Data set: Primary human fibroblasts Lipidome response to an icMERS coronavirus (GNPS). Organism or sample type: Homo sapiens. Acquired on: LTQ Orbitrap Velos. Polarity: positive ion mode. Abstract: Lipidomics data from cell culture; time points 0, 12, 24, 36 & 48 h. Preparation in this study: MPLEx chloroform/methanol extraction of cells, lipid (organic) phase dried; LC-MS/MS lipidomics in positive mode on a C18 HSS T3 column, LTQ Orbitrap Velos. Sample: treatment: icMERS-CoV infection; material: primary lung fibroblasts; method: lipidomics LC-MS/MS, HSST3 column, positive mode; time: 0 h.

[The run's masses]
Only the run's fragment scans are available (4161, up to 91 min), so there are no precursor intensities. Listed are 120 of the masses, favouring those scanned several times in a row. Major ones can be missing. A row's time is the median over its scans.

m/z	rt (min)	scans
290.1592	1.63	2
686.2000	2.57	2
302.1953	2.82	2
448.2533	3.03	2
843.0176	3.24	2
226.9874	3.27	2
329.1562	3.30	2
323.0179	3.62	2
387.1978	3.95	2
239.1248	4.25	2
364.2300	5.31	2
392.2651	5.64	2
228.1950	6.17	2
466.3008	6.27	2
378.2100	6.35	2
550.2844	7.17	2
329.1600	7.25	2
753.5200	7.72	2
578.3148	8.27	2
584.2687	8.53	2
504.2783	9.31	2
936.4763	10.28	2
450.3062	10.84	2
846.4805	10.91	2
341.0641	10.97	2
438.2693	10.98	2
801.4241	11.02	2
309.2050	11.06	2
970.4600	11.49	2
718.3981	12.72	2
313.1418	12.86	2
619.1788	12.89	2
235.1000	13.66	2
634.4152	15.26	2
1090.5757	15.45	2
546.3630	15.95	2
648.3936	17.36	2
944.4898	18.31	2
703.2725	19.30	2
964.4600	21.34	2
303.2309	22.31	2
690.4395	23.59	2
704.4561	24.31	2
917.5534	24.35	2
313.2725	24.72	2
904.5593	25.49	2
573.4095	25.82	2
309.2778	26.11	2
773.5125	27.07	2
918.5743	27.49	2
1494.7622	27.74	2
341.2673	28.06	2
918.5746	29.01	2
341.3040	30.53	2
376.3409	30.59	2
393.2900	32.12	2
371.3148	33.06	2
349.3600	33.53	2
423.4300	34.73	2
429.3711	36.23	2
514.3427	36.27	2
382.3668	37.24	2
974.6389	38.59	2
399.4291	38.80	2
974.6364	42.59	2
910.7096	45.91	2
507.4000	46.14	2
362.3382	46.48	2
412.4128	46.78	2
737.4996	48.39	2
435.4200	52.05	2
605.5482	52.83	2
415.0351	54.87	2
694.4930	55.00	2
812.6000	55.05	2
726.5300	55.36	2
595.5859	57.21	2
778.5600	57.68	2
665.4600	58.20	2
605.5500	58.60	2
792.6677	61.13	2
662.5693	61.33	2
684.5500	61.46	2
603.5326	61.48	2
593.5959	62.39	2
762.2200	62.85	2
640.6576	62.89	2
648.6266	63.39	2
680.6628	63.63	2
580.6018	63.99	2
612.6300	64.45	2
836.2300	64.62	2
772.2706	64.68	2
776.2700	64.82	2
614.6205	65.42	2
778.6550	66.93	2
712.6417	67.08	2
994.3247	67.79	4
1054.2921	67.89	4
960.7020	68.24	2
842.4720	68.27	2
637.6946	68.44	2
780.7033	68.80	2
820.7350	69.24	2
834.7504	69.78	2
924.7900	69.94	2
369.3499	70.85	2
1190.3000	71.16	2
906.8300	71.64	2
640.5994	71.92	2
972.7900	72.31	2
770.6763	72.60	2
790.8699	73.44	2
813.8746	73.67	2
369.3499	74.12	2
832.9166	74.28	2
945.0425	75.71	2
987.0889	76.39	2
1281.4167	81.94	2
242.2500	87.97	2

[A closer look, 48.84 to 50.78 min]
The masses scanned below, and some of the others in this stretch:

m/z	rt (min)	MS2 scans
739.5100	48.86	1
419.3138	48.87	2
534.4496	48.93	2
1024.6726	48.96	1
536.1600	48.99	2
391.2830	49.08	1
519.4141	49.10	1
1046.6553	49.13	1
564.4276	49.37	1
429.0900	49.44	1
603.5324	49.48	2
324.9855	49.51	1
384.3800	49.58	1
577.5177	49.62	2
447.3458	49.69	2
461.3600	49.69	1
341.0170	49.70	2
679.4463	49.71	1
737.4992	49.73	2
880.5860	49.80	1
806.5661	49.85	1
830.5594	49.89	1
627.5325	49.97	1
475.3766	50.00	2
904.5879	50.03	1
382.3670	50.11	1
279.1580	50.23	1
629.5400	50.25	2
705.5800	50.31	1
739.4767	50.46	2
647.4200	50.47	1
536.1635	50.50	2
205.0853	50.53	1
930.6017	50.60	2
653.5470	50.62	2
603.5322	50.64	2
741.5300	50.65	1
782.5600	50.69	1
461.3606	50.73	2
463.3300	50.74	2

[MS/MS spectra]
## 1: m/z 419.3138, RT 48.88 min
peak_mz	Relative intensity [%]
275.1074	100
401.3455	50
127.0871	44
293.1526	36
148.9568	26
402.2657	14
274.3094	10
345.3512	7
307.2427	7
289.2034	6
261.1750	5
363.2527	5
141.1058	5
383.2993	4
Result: Ion formula C26H43O4+; adduct and structure open. This scan alone may not settle the call. Much of the strong signal is not assigned to this ion.

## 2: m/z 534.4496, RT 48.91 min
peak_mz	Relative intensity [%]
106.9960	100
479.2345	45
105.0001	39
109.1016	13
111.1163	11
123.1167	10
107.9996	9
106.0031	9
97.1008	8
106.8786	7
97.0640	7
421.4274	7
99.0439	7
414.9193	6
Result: Small ions: 123.1167 C9H15+, 111.1163 C8H15+, 109.1016 C8H13+, 99.0439 C5H7O2+, 97.1008 C7H13+.

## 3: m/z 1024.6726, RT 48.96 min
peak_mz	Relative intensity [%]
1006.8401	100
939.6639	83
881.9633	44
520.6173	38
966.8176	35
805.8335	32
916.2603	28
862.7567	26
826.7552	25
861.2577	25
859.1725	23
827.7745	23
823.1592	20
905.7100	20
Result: Ion formula probably C52H98NO18+. Another ion of the same compound would help confirm this. Much of the strong signal is not assigned to this ion.

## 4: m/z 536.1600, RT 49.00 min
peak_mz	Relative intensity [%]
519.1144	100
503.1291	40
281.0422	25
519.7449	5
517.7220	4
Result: Likely siloxane background ion. This scan alone may not settle the call.

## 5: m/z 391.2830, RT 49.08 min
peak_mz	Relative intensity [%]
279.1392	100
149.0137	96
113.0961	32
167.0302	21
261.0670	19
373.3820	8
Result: Ion formula probably C24H39O4+. This scan alone may not settle the call. Much of the strong signal is not assigned to this ion.

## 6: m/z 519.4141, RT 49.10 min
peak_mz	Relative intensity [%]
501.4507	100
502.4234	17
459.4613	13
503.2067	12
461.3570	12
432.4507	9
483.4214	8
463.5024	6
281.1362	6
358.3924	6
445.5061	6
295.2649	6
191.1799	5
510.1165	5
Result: Ion formula probably C31H55N2O4+. This scan alone may not settle the call. Much of the strong signal is not assigned to this ion.

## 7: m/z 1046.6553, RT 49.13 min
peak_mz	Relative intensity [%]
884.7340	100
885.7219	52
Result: Ion formula probably C52H97NNaO18+. This scan alone may not settle the call.

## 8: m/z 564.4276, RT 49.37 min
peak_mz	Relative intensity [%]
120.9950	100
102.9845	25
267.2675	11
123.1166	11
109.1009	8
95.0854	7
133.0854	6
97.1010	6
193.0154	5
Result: C30H62NO6S+; most likely C30H58O6S as [M+NH4]+. No structure assigned.
Structure candidates for C30H58O6S [M+NH4]+, most likely first: Propanoic acid, 3,3'-sulfonylbis-, didodecyl ester, CCCCCCCCCCCCOC(=O)CCS(=O)(=O)CCC(=O)OCCCCCCCCCCCC, p=0.46 | none of these, p=0.54
Peak assignments: 267.2675 C18H35O+ | 193.0154 C6H9O5S+ | 123.1166 C9H15+ | 120.9950 C3H5O3S+ | 109.1009 C8H13+ | 102.9845 C3H3O2S+ | 97.1010 C7H13+ | 95.0854 C7H11+

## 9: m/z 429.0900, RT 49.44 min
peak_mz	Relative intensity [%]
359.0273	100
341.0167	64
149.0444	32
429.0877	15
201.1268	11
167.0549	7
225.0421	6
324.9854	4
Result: Likely siloxane background ion.

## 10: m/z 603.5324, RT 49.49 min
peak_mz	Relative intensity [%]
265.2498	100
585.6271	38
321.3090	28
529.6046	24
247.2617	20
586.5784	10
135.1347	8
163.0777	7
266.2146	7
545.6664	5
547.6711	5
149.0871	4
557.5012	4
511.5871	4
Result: Ion formula C39H71O4+; adduct and structure open. This scan alone may not settle the call. Much of the strong signal is not assigned to this ion.

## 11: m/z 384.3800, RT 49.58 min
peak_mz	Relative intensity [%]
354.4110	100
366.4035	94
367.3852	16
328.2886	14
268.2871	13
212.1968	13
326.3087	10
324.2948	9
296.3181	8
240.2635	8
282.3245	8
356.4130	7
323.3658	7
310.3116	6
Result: Ion formula probably C24H50NO2+. This scan alone may not settle the call.

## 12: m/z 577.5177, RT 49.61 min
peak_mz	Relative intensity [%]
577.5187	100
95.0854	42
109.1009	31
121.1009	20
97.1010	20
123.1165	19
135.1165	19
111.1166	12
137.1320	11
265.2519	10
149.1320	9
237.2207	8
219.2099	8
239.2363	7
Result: Ion formula C37H69O4+; adduct and structure open.
Peak assignments: 577.5187 precursor | 265.2519 C18H33O+ | 239.2363 C16H31O+ | 237.2207 C16H29O+ | 219.2099 C16H27+ | 149.1320 C11H17+ | 137.1320 C10H17+ | 135.1165 C10H15+ | 123.1165 C9H15+ | 121.1009 C9H13+ | 111.1166 C8H15+ | 109.1009 C8H13+ | 97.1010 C7H13+ | 95.0854 C7H11+

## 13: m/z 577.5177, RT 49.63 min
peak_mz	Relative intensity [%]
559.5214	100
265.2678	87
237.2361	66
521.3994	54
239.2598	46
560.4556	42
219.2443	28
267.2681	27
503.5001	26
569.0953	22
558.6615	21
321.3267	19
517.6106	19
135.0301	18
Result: Ion formula C37H69O4+; adduct and structure open. This scan alone may not settle the call.

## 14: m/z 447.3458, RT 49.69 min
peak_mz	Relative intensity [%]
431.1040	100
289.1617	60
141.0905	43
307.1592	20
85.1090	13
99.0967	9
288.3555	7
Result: Ion formula probably C28H47O4+. Much of the strong signal is not assigned to this ion.

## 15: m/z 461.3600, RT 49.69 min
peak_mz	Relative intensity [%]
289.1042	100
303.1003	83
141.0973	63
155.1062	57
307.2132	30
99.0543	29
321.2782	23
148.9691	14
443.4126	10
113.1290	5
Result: Ion formula C29H49O4+; adduct and structure open. This scan alone may not settle the call. Much of the strong signal is not assigned to this ion.

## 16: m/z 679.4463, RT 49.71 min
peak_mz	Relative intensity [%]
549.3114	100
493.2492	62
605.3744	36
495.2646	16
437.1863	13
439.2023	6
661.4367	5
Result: Ranked ion formulas (unconfirmed): C42H64O5P+, score 0.34; C49H59O2+, score 0.26; C32H63N4O11+, score 0.08.

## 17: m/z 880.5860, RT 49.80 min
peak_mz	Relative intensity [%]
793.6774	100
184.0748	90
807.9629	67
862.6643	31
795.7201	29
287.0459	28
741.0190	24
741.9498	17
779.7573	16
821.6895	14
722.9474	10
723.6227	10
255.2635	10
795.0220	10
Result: Ion formula probably C45H87NO13P+. Another ion of the same compound would help confirm this. Much of the strong signal is not assigned to this ion.

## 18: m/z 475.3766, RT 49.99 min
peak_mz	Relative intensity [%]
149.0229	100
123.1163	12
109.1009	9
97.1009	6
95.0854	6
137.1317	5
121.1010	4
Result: C30H51O4+; most likely C30H50O4 as [M+H]+. No structure assigned.
Peak assignments: 149.0229 C8H5O3+ | 137.1317 C10H17+ | 123.1163 C9H15+ | 121.1010 C9H13+ | 109.1009 C8H13+ | 97.1009 C7H13+ | 95.0854 C7H11+

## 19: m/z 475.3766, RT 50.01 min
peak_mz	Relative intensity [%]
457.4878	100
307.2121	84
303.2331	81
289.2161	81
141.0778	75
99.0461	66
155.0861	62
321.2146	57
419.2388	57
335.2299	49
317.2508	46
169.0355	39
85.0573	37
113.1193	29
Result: Ion formula probably C30H51O4+. Much of the strong signal is not assigned to this ion.

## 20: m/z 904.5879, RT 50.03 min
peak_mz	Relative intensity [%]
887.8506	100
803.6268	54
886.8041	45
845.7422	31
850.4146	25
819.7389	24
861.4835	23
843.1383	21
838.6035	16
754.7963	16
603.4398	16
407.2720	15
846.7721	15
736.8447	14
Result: Ion formula probably C47H87NO13P+. Much of the strong signal is not assigned to this ion.

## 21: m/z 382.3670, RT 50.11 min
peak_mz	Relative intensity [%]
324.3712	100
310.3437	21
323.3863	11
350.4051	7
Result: Ion formula probably C24H48NO2+. Much of the strong signal is not assigned to this ion.

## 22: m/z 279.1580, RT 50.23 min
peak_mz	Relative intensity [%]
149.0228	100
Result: [M+H]+ of C16H22O4; a weak lead is Dibutyl phthalate, CCCCOC(=O)c1ccccc1C(=O)OCCCC or something close to it. Likely class: Benzene and substituted derivatives.
Peak assignments: 149.0228 C8H5O3+

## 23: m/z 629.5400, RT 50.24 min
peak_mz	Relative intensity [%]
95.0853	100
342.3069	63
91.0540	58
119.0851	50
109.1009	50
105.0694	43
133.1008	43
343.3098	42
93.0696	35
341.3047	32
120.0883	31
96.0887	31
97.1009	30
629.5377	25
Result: Small ions: 133.1008 C10H13+, 119.0851 C9H11+, 109.1009 C8H13+, 105.0694 C8H9+, 97.1009 C7H13+, 95.0853 C7H11+, 93.0696 C7H9+, 91.0540 C7H7+.

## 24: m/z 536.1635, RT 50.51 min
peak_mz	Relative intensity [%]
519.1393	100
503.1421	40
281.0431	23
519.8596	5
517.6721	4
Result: Likely siloxane background ion. This scan alone may not settle the call.

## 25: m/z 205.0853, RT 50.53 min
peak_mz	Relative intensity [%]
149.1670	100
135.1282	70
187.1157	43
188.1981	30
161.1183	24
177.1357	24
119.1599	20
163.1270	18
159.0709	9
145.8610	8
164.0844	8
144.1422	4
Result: Ion formula probably C12H13O3+. This scan alone may not settle the call. Much of the strong signal is not assigned to this ion.

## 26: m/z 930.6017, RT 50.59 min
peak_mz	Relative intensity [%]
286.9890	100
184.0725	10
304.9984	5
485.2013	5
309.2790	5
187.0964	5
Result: A weak lead: PI 40:5, C49H85O13P, [M+NH4]+.
Peak assignments: 309.2790 C20H37O2+ | 187.0964 C9H15O4+ | 184.0725 C5H15NO4P+

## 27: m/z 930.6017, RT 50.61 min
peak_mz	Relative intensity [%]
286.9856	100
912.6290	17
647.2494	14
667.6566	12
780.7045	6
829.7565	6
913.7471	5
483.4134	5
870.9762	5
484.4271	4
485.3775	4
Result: Ion formula probably C49H89NO13P+. Another ion of the same compound would help confirm this.

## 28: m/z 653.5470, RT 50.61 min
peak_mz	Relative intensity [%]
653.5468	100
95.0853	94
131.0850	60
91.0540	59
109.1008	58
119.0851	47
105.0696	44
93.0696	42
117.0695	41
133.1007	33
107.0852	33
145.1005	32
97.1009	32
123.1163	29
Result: Ion formula C43H73O4+; adduct and structure open.
Peak assignments: 653.5468 precursor | 145.1005 C11H13+ | 133.1007 C10H13+ | 131.0850 C10H11+ | 123.1163 C9H15+ | 119.0851 C9H11+ | 117.0695 C9H9+ | 109.1008 C8H13+ | 107.0852 C8H11+ | 105.0696 C8H9+ | 97.1009 C7H13+ | 95.0853 C7H11+ | 93.0696 C7H9+ | 91.0540 C7H7+

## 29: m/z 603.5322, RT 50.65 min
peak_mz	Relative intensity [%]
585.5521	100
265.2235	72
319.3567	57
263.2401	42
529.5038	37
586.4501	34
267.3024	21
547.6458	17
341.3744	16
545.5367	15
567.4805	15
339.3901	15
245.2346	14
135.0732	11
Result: Ion formula probably C39H71O4+. Much of the strong signal is not assigned to this ion.

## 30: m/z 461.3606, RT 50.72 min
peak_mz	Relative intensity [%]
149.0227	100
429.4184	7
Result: C29H49O4+; most likely C29H48O4 as [M+H]+. No structure assigned.
Structure candidates for C29H48O4 [M+H]+, most likely first: 1-O-decyl 2-O-undecyl benzene-1,2-dicarboxylate, CCCCCCCCCCCOC(=O)c1ccccc1C(=O)OCCCCCCCCCC, p=0.25 | CCCCCCCCCCCCCCOC(=O)c1ccccc1C(=O)OC(C(C)C)C(C)C, p=0.04 | 2-O-heptan-2-yl 1-O-tetradecyl benzene-1,2-dicarboxylate, CCCCCCCCCCCCCCOC(=O)c1ccccc1C(=O)OC(C)CCCCC, p=0.03 | 1-O-decyl 2-O-(9-methyldecyl) benzene-1,2-dicarboxylate, CCCCCCCCCCOC(=O)c1ccccc1C(=O)OCCCCCCCCC(C)C, p=0.03 | none of these, p=0.65
Peak assignments: 149.0227 C8H5O3+

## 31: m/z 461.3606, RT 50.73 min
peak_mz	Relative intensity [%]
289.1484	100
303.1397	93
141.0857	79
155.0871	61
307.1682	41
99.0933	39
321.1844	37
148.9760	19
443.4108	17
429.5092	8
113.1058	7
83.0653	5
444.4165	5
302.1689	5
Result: Ion formula C29H49O4+; adduct and structure open. This scan alone may not settle the call. Much of the strong signal is not assigned to this ion.

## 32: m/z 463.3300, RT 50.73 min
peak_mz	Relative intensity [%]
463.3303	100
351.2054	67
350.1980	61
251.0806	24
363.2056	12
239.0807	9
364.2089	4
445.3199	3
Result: [M+H]+ of C30H42N2O2; a weak lead is 1,4-bis(octylamino)anthracene-9,10-dione, CCCCCCCCNc1ccc(NCCCCCCCC)c2c1C(=O)c1ccccc1C2=O or something close to it. Likely class: Anthracenes.
Structure candidates for C30H42N2O2 [M+H]+, most likely first: 1,4-bis(octylamino)anthracene-9,10-dione, CCCCCCCCNc1ccc(NCCCCCCCC)c2c1C(=O)c1ccccc1C2=O, p=0.20 | 1,4-bis(2-ethylhexylamino)anthracene-9,10-dione, CCCCC(CC)CNc1ccc(NCC(CC)CCCC)c2c1C(=O)c1ccccc1C2=O, p=0.20 | none of these, p=0.60
Peak assignments: 463.3303 precursor | 445.3199 C30H41N2O+ loss of H2O | 363.2056 C23H27N2O2+ | 351.2054 C22H27N2O2+ | 350.1980 C22H26N2O2+• | 251.0806 C15H11N2O2+ | 239.0807 C14H11N2O2+

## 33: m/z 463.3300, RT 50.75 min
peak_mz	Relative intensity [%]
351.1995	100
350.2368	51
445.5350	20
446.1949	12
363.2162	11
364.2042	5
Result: Ion formula C30H43N2O2+; adduct and structure open. This scan alone may not settle the call.

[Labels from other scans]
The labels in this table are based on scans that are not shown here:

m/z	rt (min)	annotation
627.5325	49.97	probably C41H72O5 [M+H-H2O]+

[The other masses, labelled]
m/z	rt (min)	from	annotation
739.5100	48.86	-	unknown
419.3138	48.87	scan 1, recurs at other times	probably C26H43O4+ (the spectrum may be mixed) (perhaps background, or a peak's tail)
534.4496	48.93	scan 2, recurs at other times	unknown (perhaps background, or a peak's tail)
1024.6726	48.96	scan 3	tentatively C52H98NO18+ (the spectrum may be mixed)
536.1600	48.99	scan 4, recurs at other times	probably a siloxane background ion (perhaps background, or a peak's tail)
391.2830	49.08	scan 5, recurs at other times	tentatively C24H39O4+ (the spectrum may be mixed) (perhaps background, or a peak's tail)
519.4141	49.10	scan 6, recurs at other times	tentatively C31H55N2O4+ (the spectrum may be mixed) (perhaps background, or a peak's tail)
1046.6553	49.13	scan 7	tentatively C52H97NNaO18+
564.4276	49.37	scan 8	probably C30H58O6S [M+NH4]+
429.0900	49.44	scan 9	probably a siloxane background ion
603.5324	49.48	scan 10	probably C39H71O4+ (the spectrum may be mixed)
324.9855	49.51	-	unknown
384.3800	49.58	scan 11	tentatively C24H50NO2+
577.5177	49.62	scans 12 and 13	C37H69O4+
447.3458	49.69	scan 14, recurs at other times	tentatively C28H47O4+ (the spectrum may be mixed) (perhaps background, or a peak's tail)
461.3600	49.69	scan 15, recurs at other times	probably C29H49O4+ (the spectrum may be mixed) (perhaps background, or a peak's tail)
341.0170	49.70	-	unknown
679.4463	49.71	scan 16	unknown
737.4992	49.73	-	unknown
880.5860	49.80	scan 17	tentatively C45H87NO13P+ (the spectrum may be mixed)
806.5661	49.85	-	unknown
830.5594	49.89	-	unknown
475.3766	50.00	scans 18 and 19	probably C30H50O4 [M+H]+
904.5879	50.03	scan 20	tentatively C47H87NO13P+ (the spectrum may be mixed)
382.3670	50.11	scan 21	tentatively C24H48NO2+ (the spectrum may be mixed)
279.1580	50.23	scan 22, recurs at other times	tentatively Dibutyl phthalate or an isomer, C16H22O4 [M+H]+, usually a lab contaminant (perhaps background, or a peak's tail)
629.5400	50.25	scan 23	unknown
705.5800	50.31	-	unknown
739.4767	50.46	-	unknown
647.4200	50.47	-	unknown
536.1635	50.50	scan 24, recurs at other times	probably a siloxane background ion (perhaps background, or a peak's tail)
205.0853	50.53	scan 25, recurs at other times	tentatively C12H13O3+ (the spectrum may be mixed) (perhaps background, or a peak's tail)
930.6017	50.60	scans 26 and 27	tentatively PI 40:5, C49H85O13P [M+NH4]+
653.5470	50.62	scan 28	C43H73O4+
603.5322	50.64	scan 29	tentatively C39H71O4+ (the spectrum may be mixed)
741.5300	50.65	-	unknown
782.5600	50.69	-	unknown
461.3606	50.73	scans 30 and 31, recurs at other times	probably C29H48O4 [M+H]+ (perhaps background, or a peak's tail)
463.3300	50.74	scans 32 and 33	tentatively 1,4-bis(octylamino)anthracene-9,10-dione or an isomer, C30H42N2O2 [M+H]+, usually a lab contaminant